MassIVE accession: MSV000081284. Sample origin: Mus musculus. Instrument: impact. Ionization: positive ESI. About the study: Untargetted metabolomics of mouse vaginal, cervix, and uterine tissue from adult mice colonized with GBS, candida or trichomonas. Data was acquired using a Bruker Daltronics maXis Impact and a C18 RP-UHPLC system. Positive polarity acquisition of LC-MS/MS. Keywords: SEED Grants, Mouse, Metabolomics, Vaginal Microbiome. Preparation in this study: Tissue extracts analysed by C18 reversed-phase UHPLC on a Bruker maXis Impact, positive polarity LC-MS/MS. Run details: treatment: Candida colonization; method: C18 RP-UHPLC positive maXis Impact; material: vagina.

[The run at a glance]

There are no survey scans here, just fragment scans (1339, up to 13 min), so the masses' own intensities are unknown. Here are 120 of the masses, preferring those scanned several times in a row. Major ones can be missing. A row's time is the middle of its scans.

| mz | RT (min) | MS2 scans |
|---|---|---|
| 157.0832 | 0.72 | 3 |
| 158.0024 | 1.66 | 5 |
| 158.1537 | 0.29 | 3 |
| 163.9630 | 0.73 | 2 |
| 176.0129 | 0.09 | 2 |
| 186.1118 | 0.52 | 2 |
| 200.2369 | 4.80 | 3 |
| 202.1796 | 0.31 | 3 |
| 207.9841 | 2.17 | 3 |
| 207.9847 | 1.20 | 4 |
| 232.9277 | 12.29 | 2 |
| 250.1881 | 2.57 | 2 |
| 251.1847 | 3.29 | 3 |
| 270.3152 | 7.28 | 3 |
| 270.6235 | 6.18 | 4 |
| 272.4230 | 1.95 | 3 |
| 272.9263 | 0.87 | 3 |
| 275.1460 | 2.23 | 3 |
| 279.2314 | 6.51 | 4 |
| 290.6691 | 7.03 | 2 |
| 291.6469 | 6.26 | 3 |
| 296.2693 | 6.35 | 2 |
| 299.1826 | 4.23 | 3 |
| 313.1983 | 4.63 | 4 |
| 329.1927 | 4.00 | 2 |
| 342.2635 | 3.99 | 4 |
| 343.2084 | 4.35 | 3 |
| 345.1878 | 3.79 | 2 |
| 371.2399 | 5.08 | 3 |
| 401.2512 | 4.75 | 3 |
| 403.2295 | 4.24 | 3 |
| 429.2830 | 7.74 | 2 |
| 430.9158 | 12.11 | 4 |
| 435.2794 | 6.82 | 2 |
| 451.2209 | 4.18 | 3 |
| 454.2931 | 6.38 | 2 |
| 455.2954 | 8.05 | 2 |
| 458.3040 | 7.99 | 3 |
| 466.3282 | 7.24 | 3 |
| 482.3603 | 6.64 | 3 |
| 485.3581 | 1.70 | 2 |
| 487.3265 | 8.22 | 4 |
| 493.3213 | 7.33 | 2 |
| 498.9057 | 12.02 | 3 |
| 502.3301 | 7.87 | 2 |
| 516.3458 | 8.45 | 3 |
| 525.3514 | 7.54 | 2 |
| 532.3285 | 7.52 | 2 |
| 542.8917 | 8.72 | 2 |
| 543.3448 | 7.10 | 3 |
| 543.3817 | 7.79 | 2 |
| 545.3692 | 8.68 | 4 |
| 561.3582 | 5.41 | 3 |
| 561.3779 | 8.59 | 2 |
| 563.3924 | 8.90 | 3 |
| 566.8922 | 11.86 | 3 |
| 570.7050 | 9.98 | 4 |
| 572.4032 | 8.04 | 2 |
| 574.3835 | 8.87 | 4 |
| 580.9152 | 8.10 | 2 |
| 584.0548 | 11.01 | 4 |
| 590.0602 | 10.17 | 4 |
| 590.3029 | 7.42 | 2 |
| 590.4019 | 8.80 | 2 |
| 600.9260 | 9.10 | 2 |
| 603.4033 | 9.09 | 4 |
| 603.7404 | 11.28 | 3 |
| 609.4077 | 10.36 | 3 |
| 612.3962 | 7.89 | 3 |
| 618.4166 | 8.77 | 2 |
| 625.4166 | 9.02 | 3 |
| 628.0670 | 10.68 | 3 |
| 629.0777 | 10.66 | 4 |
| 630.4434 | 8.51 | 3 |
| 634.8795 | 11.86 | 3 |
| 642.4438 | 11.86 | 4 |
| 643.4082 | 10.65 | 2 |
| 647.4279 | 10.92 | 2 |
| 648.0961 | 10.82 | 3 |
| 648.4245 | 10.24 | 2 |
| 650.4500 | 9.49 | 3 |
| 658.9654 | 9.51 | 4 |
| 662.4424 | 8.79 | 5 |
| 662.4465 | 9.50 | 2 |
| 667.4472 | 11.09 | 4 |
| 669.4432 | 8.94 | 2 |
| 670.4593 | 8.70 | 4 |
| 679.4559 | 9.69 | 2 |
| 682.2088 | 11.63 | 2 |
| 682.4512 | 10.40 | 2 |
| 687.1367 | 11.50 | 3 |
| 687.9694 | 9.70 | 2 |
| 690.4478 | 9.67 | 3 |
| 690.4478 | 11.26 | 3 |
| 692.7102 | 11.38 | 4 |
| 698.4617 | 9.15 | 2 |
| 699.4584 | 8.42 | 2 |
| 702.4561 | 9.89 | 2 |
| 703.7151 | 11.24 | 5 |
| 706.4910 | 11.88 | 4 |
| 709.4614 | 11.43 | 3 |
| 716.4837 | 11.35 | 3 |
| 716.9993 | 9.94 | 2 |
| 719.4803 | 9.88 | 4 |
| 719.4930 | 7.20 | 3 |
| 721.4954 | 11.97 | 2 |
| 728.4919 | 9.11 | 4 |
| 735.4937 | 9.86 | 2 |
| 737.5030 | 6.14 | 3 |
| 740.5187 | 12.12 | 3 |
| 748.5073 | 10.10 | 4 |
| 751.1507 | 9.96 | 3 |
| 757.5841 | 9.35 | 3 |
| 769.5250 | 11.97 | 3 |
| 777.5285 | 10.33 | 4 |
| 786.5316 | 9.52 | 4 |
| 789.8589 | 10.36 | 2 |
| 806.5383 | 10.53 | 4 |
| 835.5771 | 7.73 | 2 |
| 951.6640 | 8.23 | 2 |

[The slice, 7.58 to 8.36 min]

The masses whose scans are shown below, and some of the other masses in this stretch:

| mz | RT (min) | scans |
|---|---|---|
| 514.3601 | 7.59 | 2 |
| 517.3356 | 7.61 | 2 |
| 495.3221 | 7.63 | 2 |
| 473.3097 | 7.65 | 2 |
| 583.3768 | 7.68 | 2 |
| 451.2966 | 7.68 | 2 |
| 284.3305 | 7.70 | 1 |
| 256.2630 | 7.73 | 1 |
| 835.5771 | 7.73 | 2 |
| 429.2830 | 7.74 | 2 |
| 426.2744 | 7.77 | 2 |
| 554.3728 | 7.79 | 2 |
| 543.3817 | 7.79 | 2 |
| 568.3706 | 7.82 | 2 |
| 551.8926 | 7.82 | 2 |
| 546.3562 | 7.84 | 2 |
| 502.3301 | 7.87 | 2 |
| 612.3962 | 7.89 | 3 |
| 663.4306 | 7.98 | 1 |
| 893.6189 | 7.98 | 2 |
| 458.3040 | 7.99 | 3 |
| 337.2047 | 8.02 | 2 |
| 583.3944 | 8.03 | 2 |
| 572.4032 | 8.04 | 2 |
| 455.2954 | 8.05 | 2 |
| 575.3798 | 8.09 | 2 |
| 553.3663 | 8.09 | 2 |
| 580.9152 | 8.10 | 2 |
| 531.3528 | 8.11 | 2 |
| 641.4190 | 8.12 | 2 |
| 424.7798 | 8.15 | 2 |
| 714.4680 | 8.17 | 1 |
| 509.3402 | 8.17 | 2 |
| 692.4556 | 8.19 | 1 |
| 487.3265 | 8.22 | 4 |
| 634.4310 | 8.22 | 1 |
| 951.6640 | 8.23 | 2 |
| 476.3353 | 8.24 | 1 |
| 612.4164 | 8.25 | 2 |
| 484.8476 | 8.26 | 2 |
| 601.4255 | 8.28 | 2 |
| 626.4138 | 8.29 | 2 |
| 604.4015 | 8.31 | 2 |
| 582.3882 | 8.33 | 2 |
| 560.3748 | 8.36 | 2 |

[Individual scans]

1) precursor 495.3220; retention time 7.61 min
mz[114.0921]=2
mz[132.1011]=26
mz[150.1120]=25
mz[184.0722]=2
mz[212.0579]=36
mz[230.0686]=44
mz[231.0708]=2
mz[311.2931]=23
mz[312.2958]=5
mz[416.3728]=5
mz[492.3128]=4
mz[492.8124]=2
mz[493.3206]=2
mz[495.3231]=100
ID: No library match. Formula candidates: C30H43N2O4+, score 0.19. Small ions: 150.1120 C6H16NO3+.

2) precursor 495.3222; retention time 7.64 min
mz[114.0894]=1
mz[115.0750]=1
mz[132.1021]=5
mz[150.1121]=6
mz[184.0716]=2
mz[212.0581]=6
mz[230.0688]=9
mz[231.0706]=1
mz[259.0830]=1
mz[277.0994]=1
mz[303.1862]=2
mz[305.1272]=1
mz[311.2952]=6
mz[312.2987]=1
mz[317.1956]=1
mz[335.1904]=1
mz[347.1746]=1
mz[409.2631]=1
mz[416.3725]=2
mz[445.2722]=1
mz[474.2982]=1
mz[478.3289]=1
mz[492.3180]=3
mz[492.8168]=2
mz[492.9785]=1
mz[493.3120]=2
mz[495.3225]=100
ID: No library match. Formula: undetermined. Small ions: 150.1121 C6H16NO3+, 132.1021 C6H14NO2+.

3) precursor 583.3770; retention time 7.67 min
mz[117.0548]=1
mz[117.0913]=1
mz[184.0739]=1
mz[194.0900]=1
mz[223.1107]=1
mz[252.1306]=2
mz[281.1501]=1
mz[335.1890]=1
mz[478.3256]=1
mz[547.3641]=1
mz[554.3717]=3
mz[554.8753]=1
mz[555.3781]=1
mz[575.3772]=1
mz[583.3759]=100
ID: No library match. Formula: undetermined. Precursor loses CO to 555.3781. Small ions: 117.0913 C6H13O2+, 117.0548 C5H9O3+.

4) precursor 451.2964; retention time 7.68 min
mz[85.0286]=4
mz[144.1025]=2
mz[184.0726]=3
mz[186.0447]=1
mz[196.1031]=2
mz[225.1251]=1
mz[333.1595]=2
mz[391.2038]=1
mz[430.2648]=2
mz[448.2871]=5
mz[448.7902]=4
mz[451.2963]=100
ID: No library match. Formula: undetermined. Small ions: 144.1025 C7H14NO2+, 85.0286 C4H5O2+.

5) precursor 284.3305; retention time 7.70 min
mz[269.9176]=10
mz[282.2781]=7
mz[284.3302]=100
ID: Ion formula probably C19H42N+. A better scan would help confirm this.

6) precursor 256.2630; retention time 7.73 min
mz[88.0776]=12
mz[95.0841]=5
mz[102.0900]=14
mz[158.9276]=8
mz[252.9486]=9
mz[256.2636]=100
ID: Ion formula probably C16H34NO+. A better scan would help confirm this.

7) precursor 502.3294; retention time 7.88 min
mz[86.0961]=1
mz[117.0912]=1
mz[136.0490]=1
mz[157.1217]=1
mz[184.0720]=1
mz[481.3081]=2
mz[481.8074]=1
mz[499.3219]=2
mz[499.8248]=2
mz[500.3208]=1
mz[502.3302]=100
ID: Ion formula probably C26H49NO6P+.

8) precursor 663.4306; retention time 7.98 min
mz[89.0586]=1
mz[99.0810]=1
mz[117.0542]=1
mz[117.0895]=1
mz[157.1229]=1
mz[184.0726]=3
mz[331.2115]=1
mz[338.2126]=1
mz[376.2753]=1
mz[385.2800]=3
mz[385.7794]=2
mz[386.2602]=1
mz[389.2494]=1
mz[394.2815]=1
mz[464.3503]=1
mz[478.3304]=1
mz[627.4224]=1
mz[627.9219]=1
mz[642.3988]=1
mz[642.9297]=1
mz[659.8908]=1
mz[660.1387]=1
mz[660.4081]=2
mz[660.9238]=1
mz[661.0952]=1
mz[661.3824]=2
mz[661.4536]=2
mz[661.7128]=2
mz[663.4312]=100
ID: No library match. Formula: undetermined. Small ions: 157.1229 C9H17O2+, 117.0542 C5H9O3+, 99.0810 C6H11O+, 89.0586 C4H9O2+. Commonly read as 89.0586 (polyethylene glycol unit), though other structures fit.

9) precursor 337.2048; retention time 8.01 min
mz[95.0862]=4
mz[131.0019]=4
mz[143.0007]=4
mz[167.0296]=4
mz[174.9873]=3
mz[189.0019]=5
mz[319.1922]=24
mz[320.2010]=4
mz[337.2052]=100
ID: C19H30ClN2O+; most likely C19H29ClN2O as [M+H]+. No structure assigned. A better scan would help confirm this.
Structure candidates for C19H29ClN2O [M+H]+, most likely first: CN1CCN(CC(c2cccc(Cl)c2)C2(O)CCCCC2)CC1: 0.37; none of these: 0.63
Annotated peaks: m/z 337.2052 precursor; m/z 320.2010 C19H29ClN2+•; m/z 319.1922 C19H28ClN2+ (loss of H2O); m/z 143.0007 C5H4ClN2O+; m/z 95.0862 C7H11+

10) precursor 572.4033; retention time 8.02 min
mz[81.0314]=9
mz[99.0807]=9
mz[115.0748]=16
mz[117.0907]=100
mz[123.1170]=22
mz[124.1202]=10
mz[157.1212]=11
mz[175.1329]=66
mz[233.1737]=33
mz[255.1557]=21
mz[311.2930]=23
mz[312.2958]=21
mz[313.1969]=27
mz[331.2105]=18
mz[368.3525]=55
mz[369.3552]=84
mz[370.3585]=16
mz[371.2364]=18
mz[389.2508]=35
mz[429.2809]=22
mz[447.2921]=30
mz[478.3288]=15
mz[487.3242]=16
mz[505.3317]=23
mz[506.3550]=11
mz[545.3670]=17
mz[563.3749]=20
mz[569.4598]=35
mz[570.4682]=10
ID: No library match. Formula: undetermined. Small ions: 123.1170 C9H15+, 99.0807 C6H11O+.

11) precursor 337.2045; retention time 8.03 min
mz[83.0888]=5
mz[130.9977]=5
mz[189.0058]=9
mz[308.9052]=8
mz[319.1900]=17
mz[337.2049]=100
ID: Ion formula probably C19H30ClN2O+. A better scan would help confirm this.

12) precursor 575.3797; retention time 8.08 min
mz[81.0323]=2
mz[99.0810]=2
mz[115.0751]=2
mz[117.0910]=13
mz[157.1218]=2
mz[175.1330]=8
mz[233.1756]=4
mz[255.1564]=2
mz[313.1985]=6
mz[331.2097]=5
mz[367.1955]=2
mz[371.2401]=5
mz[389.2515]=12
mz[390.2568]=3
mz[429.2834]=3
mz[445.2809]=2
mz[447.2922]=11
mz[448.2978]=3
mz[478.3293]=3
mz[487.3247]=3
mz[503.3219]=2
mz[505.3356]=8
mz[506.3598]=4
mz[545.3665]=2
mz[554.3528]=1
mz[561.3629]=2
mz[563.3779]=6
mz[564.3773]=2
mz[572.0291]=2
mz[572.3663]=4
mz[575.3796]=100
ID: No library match. Formula: undetermined. Precursor loses CH2O to 545.3665. Small ions: 99.0810 C6H11O+.

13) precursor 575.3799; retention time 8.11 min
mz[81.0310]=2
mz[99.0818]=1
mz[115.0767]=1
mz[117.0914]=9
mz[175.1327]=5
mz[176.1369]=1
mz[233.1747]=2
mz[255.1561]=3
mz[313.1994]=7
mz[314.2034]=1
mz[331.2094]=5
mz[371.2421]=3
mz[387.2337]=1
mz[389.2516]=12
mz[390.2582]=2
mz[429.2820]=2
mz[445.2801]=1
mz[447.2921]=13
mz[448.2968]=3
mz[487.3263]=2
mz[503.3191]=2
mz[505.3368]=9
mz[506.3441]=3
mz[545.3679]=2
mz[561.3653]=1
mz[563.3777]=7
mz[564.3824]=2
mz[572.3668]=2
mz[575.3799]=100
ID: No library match. Formula: undetermined. Precursor loses CH2O to 545.3679. Small ions: 117.0914 C6H13O2+.

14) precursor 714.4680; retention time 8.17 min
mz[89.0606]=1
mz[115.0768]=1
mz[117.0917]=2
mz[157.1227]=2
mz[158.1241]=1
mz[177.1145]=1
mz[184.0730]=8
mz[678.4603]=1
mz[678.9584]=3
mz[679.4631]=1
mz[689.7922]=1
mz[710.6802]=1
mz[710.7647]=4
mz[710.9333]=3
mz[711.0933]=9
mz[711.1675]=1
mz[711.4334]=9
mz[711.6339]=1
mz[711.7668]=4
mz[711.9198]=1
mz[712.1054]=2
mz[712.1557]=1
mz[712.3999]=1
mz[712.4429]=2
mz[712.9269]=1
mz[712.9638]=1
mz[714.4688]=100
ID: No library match. Formula: undetermined. Small ions: 157.1227 C9H17O2+, 117.0917 C6H13O2+, 89.0606 C4H9O2+.

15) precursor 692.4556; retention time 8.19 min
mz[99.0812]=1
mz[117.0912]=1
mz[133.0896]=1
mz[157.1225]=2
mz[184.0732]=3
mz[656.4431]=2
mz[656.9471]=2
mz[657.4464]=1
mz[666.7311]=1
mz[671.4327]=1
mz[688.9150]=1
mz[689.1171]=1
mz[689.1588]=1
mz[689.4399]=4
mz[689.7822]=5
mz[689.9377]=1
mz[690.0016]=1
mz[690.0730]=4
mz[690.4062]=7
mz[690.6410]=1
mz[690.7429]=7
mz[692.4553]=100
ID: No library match. Formula: undetermined. Small ions: 157.1225 C9H17O2+, 117.0912 C6H13O2+, 99.0812 C6H11O+.

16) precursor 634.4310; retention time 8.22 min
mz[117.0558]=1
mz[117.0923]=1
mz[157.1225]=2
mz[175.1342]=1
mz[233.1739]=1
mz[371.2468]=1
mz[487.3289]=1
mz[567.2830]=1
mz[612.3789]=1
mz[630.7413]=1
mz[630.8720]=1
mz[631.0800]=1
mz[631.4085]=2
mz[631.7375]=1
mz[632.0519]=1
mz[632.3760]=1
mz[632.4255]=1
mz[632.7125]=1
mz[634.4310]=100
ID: Ion formula probably C36H60NO8+. This ion alone may not settle the call.

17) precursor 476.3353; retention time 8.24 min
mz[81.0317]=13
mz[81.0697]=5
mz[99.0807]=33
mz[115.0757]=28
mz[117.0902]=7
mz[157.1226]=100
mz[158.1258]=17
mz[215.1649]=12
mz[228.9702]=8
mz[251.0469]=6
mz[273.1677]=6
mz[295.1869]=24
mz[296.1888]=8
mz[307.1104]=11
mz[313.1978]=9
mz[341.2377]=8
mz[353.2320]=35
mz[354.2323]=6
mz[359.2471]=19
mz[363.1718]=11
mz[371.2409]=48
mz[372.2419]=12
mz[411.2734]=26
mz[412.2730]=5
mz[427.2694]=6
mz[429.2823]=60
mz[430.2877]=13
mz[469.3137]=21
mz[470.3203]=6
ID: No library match. Formula: undetermined. Small ions: 157.1226 C9H17O2+, 115.0757 C6H11O2+, 99.0807 C6H11O+, 81.0697 C6H9+.

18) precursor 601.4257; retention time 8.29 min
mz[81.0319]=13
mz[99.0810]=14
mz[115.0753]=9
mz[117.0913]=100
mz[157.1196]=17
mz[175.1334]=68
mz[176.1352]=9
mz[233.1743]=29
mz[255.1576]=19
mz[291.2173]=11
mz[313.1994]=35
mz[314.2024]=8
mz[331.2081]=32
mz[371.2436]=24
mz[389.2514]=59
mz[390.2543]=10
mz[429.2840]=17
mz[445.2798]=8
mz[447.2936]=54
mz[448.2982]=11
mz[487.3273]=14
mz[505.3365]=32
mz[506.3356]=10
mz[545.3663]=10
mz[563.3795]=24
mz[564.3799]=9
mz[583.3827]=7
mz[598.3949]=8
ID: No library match. Formula: undetermined. Small ions: 117.0913 C6H13O2+, 99.0810 C6H11O+.

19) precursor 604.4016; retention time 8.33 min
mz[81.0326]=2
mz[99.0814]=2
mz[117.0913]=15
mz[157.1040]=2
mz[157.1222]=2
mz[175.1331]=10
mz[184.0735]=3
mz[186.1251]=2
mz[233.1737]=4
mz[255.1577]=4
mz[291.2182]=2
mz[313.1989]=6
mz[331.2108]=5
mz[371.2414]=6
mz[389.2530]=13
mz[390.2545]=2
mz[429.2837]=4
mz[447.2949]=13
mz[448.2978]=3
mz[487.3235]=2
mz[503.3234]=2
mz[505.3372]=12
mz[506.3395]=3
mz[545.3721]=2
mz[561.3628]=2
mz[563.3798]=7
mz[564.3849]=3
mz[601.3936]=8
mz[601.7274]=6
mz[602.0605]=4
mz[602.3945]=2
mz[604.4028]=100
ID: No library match. Formula candidates: C31H58NO10+, score 0.10. Small ions: 117.0913 C6H13O2+, 99.0814 C6H11O+.

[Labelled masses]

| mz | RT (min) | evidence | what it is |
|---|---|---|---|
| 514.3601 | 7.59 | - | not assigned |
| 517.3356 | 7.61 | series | probably an ethoxylated polymer, one of a series 44.026 Da apart in neutral mass |
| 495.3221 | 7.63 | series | probably an ethoxylated polymer, one of a series 44.026 Da apart in neutral mass |
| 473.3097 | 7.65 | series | probably an ethoxylated polymer, one of a series 44.026 Da apart in neutral mass |
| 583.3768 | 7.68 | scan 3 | not assigned |
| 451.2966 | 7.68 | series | probably an ethoxylated polymer, one of a series 44.026 Da apart in neutral mass |
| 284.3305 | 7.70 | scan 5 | tentatively C19H42N+ |
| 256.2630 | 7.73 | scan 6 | tentatively C16H34NO+ |
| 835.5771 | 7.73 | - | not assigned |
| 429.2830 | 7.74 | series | probably an ethoxylated polymer, one of a series 44.026 Da apart in neutral mass |
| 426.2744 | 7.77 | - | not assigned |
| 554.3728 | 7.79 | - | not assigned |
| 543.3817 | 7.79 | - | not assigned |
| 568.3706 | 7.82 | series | probably an ethoxylated polymer, one of a series 44.026 Da apart in neutral mass |
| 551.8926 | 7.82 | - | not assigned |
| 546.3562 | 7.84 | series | probably an ethoxylated polymer, one of a series 44.026 Da apart in neutral mass |
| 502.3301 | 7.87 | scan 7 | tentatively C26H49NO6P+, in a PEG-type series, so probably a contaminant |
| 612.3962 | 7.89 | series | probably an ethoxylated polymer, one of a series 44.026 Da apart in neutral mass |
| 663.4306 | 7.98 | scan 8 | not assigned |
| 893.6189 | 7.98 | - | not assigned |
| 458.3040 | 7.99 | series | probably an ethoxylated polymer, one of a series 44.026 Da apart in neutral mass |
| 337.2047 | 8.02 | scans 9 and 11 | probably C19H29ClN2O [M+H]+ |
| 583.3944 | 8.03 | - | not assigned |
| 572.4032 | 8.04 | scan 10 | not assigned |
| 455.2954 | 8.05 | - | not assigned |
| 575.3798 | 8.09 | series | probably an ethoxylated polymer, one of a series 44.026 Da apart in neutral mass |
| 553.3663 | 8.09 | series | probably an ethoxylated polymer, one of a series 44.026 Da apart in neutral mass |
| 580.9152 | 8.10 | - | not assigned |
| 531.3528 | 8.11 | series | probably an ethoxylated polymer, one of a series 44.026 Da apart in neutral mass |
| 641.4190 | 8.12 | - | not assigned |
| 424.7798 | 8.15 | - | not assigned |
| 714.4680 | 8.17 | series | probably an ethoxylated polymer, one of a series 44.026 Da apart in neutral mass |
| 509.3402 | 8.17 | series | probably an ethoxylated polymer, one of a series 44.026 Da apart in neutral mass |
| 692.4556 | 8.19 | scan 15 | not assigned |
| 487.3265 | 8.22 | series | probably an ethoxylated polymer, one of a series 44.026 Da apart in neutral mass |
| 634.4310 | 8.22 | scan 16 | tentatively C36H60NO8+ |
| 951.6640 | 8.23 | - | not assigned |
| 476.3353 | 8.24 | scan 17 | not assigned |
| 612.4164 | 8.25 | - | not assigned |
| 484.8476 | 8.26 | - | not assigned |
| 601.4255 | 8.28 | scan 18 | not assigned |
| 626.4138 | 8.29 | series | probably an ethoxylated polymer, one of a series 44.026 Da apart in neutral mass |
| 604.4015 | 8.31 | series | probably an ethoxylated polymer, one of a series 44.026 Da apart in neutral mass |
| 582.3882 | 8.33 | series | probably an ethoxylated polymer, one of a series 44.026 Da apart in neutral mass |
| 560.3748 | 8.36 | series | probably an ethoxylated polymer, one of a series 44.026 Da apart in neutral mass |